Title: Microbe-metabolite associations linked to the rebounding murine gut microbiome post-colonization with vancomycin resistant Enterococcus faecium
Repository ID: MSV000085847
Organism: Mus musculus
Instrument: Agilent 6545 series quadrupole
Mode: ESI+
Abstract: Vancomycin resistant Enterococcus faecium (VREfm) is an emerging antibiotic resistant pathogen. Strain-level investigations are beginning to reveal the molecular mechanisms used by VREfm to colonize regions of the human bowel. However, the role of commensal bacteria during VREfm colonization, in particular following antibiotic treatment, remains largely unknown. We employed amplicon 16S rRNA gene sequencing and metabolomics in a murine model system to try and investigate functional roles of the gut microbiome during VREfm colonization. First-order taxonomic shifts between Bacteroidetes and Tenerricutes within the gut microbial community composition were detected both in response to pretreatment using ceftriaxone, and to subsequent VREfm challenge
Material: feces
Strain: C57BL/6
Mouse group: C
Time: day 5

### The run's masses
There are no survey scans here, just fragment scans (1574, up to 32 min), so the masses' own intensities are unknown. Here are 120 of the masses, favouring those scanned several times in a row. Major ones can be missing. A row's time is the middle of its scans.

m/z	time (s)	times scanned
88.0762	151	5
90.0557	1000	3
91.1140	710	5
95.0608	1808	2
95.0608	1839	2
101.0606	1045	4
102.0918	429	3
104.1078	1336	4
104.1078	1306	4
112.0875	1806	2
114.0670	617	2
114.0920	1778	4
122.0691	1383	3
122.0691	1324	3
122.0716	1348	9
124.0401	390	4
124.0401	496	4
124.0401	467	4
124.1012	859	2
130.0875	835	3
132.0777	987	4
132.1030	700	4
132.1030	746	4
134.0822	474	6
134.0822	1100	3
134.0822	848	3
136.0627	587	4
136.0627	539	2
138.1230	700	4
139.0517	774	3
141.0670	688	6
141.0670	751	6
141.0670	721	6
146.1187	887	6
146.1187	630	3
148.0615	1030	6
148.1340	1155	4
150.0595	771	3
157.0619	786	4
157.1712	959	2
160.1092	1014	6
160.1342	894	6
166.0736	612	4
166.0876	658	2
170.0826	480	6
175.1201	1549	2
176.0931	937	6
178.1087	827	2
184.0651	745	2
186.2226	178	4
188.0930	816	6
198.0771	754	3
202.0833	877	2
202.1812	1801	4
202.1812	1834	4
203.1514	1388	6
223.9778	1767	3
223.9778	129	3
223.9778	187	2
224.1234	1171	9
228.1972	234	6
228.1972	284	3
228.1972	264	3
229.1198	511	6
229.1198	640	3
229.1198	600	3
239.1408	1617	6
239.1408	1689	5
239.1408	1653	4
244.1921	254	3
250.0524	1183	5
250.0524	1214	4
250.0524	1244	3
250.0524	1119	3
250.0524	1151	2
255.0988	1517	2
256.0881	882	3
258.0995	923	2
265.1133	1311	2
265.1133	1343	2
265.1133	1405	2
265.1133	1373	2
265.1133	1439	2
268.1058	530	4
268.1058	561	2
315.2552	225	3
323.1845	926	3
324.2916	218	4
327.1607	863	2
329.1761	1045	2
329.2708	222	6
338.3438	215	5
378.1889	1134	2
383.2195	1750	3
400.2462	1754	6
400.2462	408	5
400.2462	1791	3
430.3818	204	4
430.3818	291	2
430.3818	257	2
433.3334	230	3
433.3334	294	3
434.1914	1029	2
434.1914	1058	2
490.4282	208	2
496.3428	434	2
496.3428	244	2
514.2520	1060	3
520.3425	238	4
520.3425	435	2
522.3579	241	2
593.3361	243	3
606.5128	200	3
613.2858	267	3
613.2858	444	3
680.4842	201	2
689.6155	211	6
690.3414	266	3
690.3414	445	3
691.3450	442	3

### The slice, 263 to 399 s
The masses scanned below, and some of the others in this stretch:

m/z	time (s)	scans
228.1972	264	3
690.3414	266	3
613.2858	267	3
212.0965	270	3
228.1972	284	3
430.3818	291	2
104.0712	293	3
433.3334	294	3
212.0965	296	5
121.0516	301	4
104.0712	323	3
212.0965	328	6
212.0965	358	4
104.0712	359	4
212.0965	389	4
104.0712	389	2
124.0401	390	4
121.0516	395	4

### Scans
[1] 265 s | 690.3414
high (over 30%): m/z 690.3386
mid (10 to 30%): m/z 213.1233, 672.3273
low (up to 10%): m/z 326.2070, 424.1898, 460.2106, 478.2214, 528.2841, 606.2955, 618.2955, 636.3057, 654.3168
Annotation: C30H52N5O11S+; most likely C30H51N5O11S as [M+H]+. No structure assigned. This scan alone may not settle the call. (p = 0.85).
Fragment ions:
  213.1233 C10H17N2O3+
  326.2070 C16H28N3O4+
  424.1898 C20H30N3O5S+
  460.2106 C20H34N3O7S+
  528.2841 C24H42N5O6S+
  606.2955 C29H44N5O7S+
  618.2955 C30H44N5O7S+
  636.3057 C30H46N5O8S+
  654.3168 C30H48N5O9S+
  672.3273 C30H50N5O10S+
  690.3386 C30H52N5O11S+ (precursor)
Chance of each structure for C30H51N5O11S [M+H]+:
  CSCCC(NCC(=O)C(O)C(O)C(O)CO)C(=O)NC(C)C(=O)NC(CC(C)C)C(=O)N1CCCC1C(=O)N1CCCC1C(=O)O (in silico) 0.16
  not listed 0.84

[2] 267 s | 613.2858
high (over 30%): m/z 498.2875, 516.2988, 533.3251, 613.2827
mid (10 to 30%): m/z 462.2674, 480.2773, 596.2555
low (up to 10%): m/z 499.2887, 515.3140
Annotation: Tentatively 3-Sulfocholyltaurine, CC(CCC(=O)NCCS(=O)(=O)O)C1CCC2C3C(O)CC4CC(OS(=O)(=O)O)CCC4(C)C3CC(O)C12C or a related isomer (C26H45NO10S2, [M+NH4]+). (p = 0.52). Likely class: Steroids and steroid derivatives.
Fragment ions:
  515.3140 C26H47N2O6S+
  516.2988 C26H46NO7S+
  533.3251 C26H49N2O7S+
  596.2555 C26H46NO10S2+
  613.2827 C26H49N2O10S2+ (precursor)
Chance of each structure for C26H45NO10S2 [M+NH4]+:
  3-Sulfocholyltaurine, CC(CCC(=O)NCCS(=O)(=O)O)C1CCC2C3C(O)CC4CC(OS(=O)(=O)O)CCC4(C)C3CC(O)C12C 0.12
  CC(CCC(=O)NCCS(=O)(=O)O)C1CCC2C3C(OS(=O)(=O)O)CC4CC(O)CCC4(C)C3CC(O)C12C 0.10
  CC(CCC(=O)NCCS(=O)(=O)O)C1CCC2C3C(OS(=O)(=O)O)C(O)C4CC(O)CCC4(C)C3CCC12C 0.04
  not listed 0.74

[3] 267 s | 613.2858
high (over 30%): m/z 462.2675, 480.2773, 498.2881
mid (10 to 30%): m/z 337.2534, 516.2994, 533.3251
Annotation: The ion is C26H49N2O10S2+.

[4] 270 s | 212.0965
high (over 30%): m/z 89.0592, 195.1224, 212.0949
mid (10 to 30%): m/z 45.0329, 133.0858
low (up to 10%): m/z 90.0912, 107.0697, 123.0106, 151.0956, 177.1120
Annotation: The ion is C7H18NO4S+. (p = 0.96).
Fragment ions:
  45.0329 C2H5O+
  89.0592 C4H9O2+
  90.0912 C4H12NO+
  107.0697 C4H11O3+
  123.0106 C3H7O3S+
  133.0858 C6H13O3+
  151.0956 C6H15O4+
  212.0949 C7H18NO4S+ (precursor)

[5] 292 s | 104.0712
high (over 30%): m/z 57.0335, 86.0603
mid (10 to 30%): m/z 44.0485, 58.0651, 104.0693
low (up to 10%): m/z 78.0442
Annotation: Tentatively 3-aminoisobutanoic acid, CC(CN)C(=O)O or a related isomer (C4H9NO2, [M+H]+). (p = 0.69).
Fragment ions:
  44.0485 C2H6N+
  57.0335 C3H5O+
  58.0651 C3H8N+
  86.0603 C4H8NO+
  104.0693 C4H10NO2+ (precursor)
Chance of each structure for C4H9NO2 [M+H]+:
  3-aminoisobutanoic acid, CC(CN)C(=O)O 0.39
  not listed 0.61

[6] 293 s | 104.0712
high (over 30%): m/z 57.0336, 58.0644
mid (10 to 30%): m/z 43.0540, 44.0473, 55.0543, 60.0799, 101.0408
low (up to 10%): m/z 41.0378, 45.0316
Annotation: [M+H]+ of C4H9NO2; probably 3-aminoisobutanoic acid, CC(CN)C(=O)O or a near isomer. (p = 0.79).
Fragment ions:
  41.0378 C3H5+
  43.0540 C3H7+
  57.0336 C3H5O+
  58.0644 C3H8N+
  60.0799 C3H10N+
Chance of each structure for C4H9NO2 [M+H]+:
  3-aminoisobutanoic acid, CC(CN)C(=O)O 0.46
  not listed 0.54

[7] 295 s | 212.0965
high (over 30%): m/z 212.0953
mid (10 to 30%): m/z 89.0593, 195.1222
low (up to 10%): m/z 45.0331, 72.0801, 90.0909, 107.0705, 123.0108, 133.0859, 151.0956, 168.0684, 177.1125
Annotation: The ion is C7H18NO4S+. (p = 0.96).
Fragment ions:
  45.0331 C2H5O+
  72.0801 C4H10N+
  89.0593 C4H9O2+
  90.0909 C4H12NO+
  107.0705 C4H11O3+
  123.0108 C3H7O3S+
  133.0859 C6H13O3+
  151.0956 C6H15O4+
  168.0684 C5H14NO3S+
  212.0953 C7H18NO4S+ (precursor)

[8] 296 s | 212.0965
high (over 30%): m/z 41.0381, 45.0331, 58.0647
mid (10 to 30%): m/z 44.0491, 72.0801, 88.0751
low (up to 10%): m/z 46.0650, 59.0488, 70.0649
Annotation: Likely C[N+](C)(CCO)CCCS(=O)(=O)[O-] (C7H18NO4S, [M]+). (p = 0.81).
Fragment ions:
  41.0381 C3H5+
  44.0491 C2H6N+
  45.0331 C2H5O+
  46.0650 C2H8N+
  58.0647 C3H8N+ dimethyliminium
  59.0488 C3H7O+
  70.0649 C4H8N+
  72.0801 C4H10N+
  88.0751 C4H10NO+
Chance of each structure for C7H17NO4S [M]+:
  C[N+](C)(CCO)CCCS(=O)(=O)[O-] 0.81
  not listed 0.19

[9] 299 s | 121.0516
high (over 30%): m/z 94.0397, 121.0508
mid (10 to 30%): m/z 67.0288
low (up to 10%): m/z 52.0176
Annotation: Likely Purine, c1ncc2nc[nH]c2n1 (C5H4N4, [M+H]+). (p = 0.86).
Fragment ions:
  52.0176 C3H2N+
  67.0288 C3H3N2+
  94.0397 C4H4N3+
  121.0508 C5H5N4+ (precursor)
Chance of each structure for C5H4N4 [M+H]+:
  Purine, c1ncc2nc[nH]c2n1 0.86
  not listed 0.14

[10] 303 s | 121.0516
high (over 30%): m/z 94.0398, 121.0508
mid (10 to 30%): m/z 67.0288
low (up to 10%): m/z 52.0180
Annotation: Likely Purine, c1ncc2nc[nH]c2n1 (C5H4N4, [M+H]+). (p = 0.86).
Fragment ions:
  52.0180 C3H2N+
  67.0288 C3H3N2+
  94.0398 C4H4N3+
  121.0508 C5H5N4+ (precursor)
Chance of each structure for C5H4N4 [M+H]+:
  Purine, c1ncc2nc[nH]c2n1 0.86
  not listed 0.14

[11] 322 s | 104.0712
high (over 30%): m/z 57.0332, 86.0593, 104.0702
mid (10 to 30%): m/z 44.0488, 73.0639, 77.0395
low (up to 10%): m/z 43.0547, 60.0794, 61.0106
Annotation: [M+H]+ of C4H9NO2; best candidate, uncertain: 3-aminoisobutanoic acid, CC(CN)C(=O)O. (p = 0.65).
Fragment ions:
  43.0547 C3H7+
  44.0488 C2H6N+
  57.0332 C3H5O+
  86.0593 C4H8NO+
  104.0702 C4H10NO2+ (precursor)
Chance of each structure for C4H9NO2 [M+H]+:
  3-aminoisobutanoic acid, CC(CN)C(=O)O 0.65
  not listed 0.35

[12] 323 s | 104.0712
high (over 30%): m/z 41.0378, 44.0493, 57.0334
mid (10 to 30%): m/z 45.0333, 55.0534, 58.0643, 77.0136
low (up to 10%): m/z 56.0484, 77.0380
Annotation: [M+H]+ of C4H9NO2; probably 3-aminoisobutanoic acid, CC(CN)C(=O)O or a near isomer. (p = 0.77). Likely class: Carboxylic acids and derivatives.
Fragment ions:
  41.0378 C3H5+
  44.0493 C2H6N+
  45.0333 C2H5O+
  57.0334 C3H5O+
  58.0643 C3H8N+
Chance of each structure for C4H9NO2 [M+H]+:
  3-aminoisobutanoic acid, CC(CN)C(=O)O 0.45
  not listed 0.55

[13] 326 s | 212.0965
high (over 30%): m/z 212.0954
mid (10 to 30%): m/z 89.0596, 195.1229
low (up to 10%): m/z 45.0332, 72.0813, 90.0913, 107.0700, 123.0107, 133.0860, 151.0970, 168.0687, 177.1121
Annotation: The ion is C7H18NO4S+. (p = 0.96). Likely class: Organic sulfonic acids and derivatives.
Fragment ions:
  45.0332 C2H5O+
  72.0813 C4H10N+
  89.0596 C4H9O2+
  90.0913 C4H12NO+
  107.0700 C4H11O3+
  123.0107 C3H7O3S+
  133.0860 C6H13O3+
  151.0970 C6H15O4+
  168.0687 C5H14NO3S+
  212.0954 C7H18NO4S+ (precursor)

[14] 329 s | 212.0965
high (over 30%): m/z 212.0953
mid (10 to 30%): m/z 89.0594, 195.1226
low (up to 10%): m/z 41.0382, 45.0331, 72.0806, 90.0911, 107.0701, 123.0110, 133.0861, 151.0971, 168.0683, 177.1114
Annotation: The ion is C7H18NO4S+. (p = 0.96).
Fragment ions:
  41.0382 C3H5+
  45.0331 C2H5O+
  72.0806 C4H10N+
  89.0594 C4H9O2+
  90.0911 C4H12NO+
  107.0701 C4H11O3+
  123.0110 C3H7O3S+
  133.0861 C6H13O3+
  151.0971 C6H15O4+
  168.0683 C5H14NO3S+
  212.0953 C7H18NO4S+ (precursor)

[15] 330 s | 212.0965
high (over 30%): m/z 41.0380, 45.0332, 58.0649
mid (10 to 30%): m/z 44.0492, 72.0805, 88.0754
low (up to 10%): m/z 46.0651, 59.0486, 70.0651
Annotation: Likely C[N+](C)(CCO)CCCS(=O)(=O)[O-] (C7H18NO4S, [M]+). (p = 0.81).
Fragment ions:
  41.0380 C3H5+
  44.0492 C2H6N+
  45.0332 C2H5O+
  46.0651 C2H8N+
  58.0649 C3H8N+ dimethyliminium
  59.0486 C3H7O+
  70.0651 C4H8N+
  72.0805 C4H10N+
  88.0754 C4H10NO+
Chance of each structure for C7H17NO4S [M]+:
  C[N+](C)(CCO)CCCS(=O)(=O)[O-] 0.81
  not listed 0.19

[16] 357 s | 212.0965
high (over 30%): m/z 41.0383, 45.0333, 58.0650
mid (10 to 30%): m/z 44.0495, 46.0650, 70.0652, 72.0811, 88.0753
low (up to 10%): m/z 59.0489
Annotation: Likely C[N+](C)(CCO)CCCS(=O)(=O)[O-] (C7H18NO4S, [M]+). (p = 0.81). Likely class: Organic sulfonic acids and derivatives.
Fragment ions:
  41.0383 C3H5+
  44.0495 C2H6N+
  45.0333 C2H5O+
  46.0650 C2H8N+
  58.0650 C3H8N+ dimethyliminium
  59.0489 C3H7O+
  70.0652 C4H8N+
  72.0811 C4H10N+
  88.0753 C4H10NO+
Chance of each structure for C7H17NO4S [M]+:
  C[N+](C)(CCO)CCCS(=O)(=O)[O-] 0.81
  not listed 0.19

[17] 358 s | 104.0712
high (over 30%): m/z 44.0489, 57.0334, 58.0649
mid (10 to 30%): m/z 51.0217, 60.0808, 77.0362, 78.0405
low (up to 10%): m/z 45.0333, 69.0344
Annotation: [M+H]+ of C4H9NO2; probably 3-aminoisobutanoic acid, CC(CN)C(=O)O or a near isomer. (p = 0.76).
Fragment ions:
  44.0489 C2H6N+
  45.0333 C2H5O+
  57.0334 C3H5O+
  58.0649 C3H8N+
  60.0808 C3H10N+
Chance of each structure for C4H9NO2 [M+H]+:
  3-aminoisobutanoic acid, CC(CN)C(=O)O 0.44
  not listed 0.56

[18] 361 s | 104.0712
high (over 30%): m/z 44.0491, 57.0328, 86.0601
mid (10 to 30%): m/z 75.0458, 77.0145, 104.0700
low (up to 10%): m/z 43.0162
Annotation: [M+H]+ of C4H9NO2; best candidate, uncertain: 3-aminoisobutanoic acid, CC(CN)C(=O)O. (p = 0.66).
Fragment ions:
  44.0491 C2H6N+
  57.0328 C3H5O+
  86.0601 C4H8NO+
  104.0700 C4H10NO2+ (precursor)
Chance of each structure for C4H9NO2 [M+H]+:
  3-aminoisobutanoic acid, CC(CN)C(=O)O 0.66
  not listed 0.34

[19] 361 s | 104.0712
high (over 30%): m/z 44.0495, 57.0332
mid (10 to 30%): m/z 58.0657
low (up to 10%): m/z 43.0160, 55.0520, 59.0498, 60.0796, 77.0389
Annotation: [M+H]+ of C4H9NO2; probably 3-aminoisobutanoic acid, CC(CN)C(=O)O or a near isomer. (p = 0.78).
Fragment ions:
  44.0495 C2H6N+
  57.0332 C3H5O+
  58.0657 C3H8N+
  59.0498 C3H7O+
Chance of each structure for C4H9NO2 [M+H]+:
  3-aminoisobutanoic acid, CC(CN)C(=O)O 0.49
  not listed 0.51

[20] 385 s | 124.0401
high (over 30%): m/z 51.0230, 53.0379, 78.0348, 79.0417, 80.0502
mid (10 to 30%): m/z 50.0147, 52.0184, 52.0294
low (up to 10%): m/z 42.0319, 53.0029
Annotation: Likely nicotinic acid, O=C(O)c1cccnc1 (C6H5NO2, [M+H]+). (p = 0.74).
Fragment ions:
  50.0147 C4H2+•
  51.0230 C4H3+
  52.0184 C3H2N+
  53.0029 C3HO+
  53.0379 C4H5+
  79.0417 C5H5N+•
  80.0502 C5H6N+
Chance of each structure for C6H5NO2 [M+H]+:
  nicotinic acid, O=C(O)c1cccnc1 0.74
  not listed 0.26

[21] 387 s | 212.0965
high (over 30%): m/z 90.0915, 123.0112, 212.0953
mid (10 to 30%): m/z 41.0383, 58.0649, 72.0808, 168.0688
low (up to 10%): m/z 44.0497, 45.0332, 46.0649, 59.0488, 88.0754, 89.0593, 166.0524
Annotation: The ion is C7H18NO4S+. (p = 1.00). Likely class: Organic sulfonic acids and derivatives.
Fragment ions:
  41.0383 C3H5+
  44.0497 C2H6N+
  45.0332 C2H5O+
  46.0649 C2H8N+
  58.0649 C3H8N+
  59.0488 C3H7O+
  72.0808 C4H10N+
  88.0754 C4H10NO+
  89.0593 C4H9O2+
  90.0915 C4H12NO+
  123.0112 C3H7O3S+
  166.0524 C5H12NO3S+
  168.0688 C5H14NO3S+
  212.0953 C7H18NO4S+ (precursor)

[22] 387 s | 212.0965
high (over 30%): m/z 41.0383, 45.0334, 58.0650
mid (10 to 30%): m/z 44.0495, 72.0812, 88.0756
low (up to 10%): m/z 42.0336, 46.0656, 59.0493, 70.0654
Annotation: Likely C[N+](C)(CCO)CCCS(=O)(=O)[O-] (C7H18NO4S, [M]+). (p = 0.81).
Fragment ions:
  41.0383 C3H5+
  42.0336 C2H4N+
  44.0495 C2H6N+
  45.0334 C2H5O+
  46.0656 C2H8N+
  58.0650 C3H8N+ dimethyliminium
  59.0493 C3H7O+
  70.0654 C4H8N+
  72.0812 C4H10N+
  88.0756 C4H10NO+
Chance of each structure for C7H17NO4S [M]+:
  C[N+](C)(CCO)CCCS(=O)(=O)[O-] 0.81
  not listed 0.19

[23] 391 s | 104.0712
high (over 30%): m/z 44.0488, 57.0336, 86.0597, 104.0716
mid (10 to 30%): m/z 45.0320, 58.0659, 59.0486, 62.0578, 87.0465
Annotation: Tentatively 3-aminoisobutanoic acid, CC(CN)C(=O)O or a related isomer (C4H9NO2, [M+H]+). (p = 0.65).
Fragment ions:
  44.0488 C2H6N+
  57.0336 C3H5O+
  58.0659 C3H8N+
  59.0486 C3H7O+
  86.0597 C4H8NO+
  104.0716 C4H10NO2+ (precursor)
Chance of each structure for C4H9NO2 [M+H]+:
  3-aminoisobutanoic acid, CC(CN)C(=O)O 0.37
  not listed 0.63

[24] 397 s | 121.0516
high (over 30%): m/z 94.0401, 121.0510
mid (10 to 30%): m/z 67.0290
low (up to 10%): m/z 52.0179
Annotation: Likely Purine, c1ncc2nc[nH]c2n1 (C5H4N4, [M+H]+). (p = 0.86).
Fragment ions:
  52.0179 C3H2N+
  67.0290 C3H3N2+
  94.0401 C4H4N3+
  121.0510 C5H5N4+ (precursor)
Chance of each structure for C5H4N4 [M+H]+:
  Purine, c1ncc2nc[nH]c2n1 0.86
  not listed 0.14

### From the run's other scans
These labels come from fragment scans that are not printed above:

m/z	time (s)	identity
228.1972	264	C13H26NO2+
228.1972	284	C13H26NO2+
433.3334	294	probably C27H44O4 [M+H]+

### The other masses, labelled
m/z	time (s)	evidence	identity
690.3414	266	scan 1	probably C30H51N5O11S [M+H]+
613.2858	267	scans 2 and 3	tentatively 3-Sulfocholyltaurine or an isomer, C26H45NO10S2 [M+NH4]+
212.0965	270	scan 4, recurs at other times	C7H18NO4S+ (perhaps background, or a peak's tail)
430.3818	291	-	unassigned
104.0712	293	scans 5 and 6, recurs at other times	likely 3-aminoisobutanoic acid or an isomer, C4H9NO2 [M+H]+ (perhaps background, or a peak's tail)
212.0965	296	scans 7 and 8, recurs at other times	likely C[N+](C)(CCO)CCCS(=O)(=O)[O-], C7H18NO4S [M]+, usually a lab contaminant (perhaps background, or a peak's tail)
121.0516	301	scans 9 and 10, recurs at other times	likely Purine, C5H4N4 [M+H]+ (perhaps background, or a peak's tail)
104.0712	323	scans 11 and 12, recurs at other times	likely 3-aminoisobutanoic acid or an isomer, C4H9NO2 [M+H]+ (perhaps background, or a peak's tail)
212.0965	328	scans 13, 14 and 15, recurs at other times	likely C[N+](C)(CCO)CCCS(=O)(=O)[O-], C7H18NO4S [M]+, usually a lab contaminant (perhaps background, or a peak's tail)
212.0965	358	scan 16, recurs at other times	likely C[N+](C)(CCO)CCCS(=O)(=O)[O-], C7H18NO4S [M]+, usually a lab contaminant (perhaps background, or a peak's tail)
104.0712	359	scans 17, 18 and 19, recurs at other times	likely 3-aminoisobutanoic acid or an isomer, C4H9NO2 [M+H]+ (perhaps background, or a peak's tail)
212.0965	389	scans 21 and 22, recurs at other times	likely C[N+](C)(CCO)CCCS(=O)(=O)[O-], C7H18NO4S [M]+, usually a lab contaminant (perhaps background, or a peak's tail)
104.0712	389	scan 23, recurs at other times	tentatively 3-aminoisobutanoic acid or an isomer, C4H9NO2 [M+H]+ (perhaps background, or a peak's tail)
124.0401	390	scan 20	likely nicotinic acid, C6H5NO2 [M+H]+
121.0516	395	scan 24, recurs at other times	likely Purine, C5H4N4 [M+H]+ (perhaps background, or a peak's tail)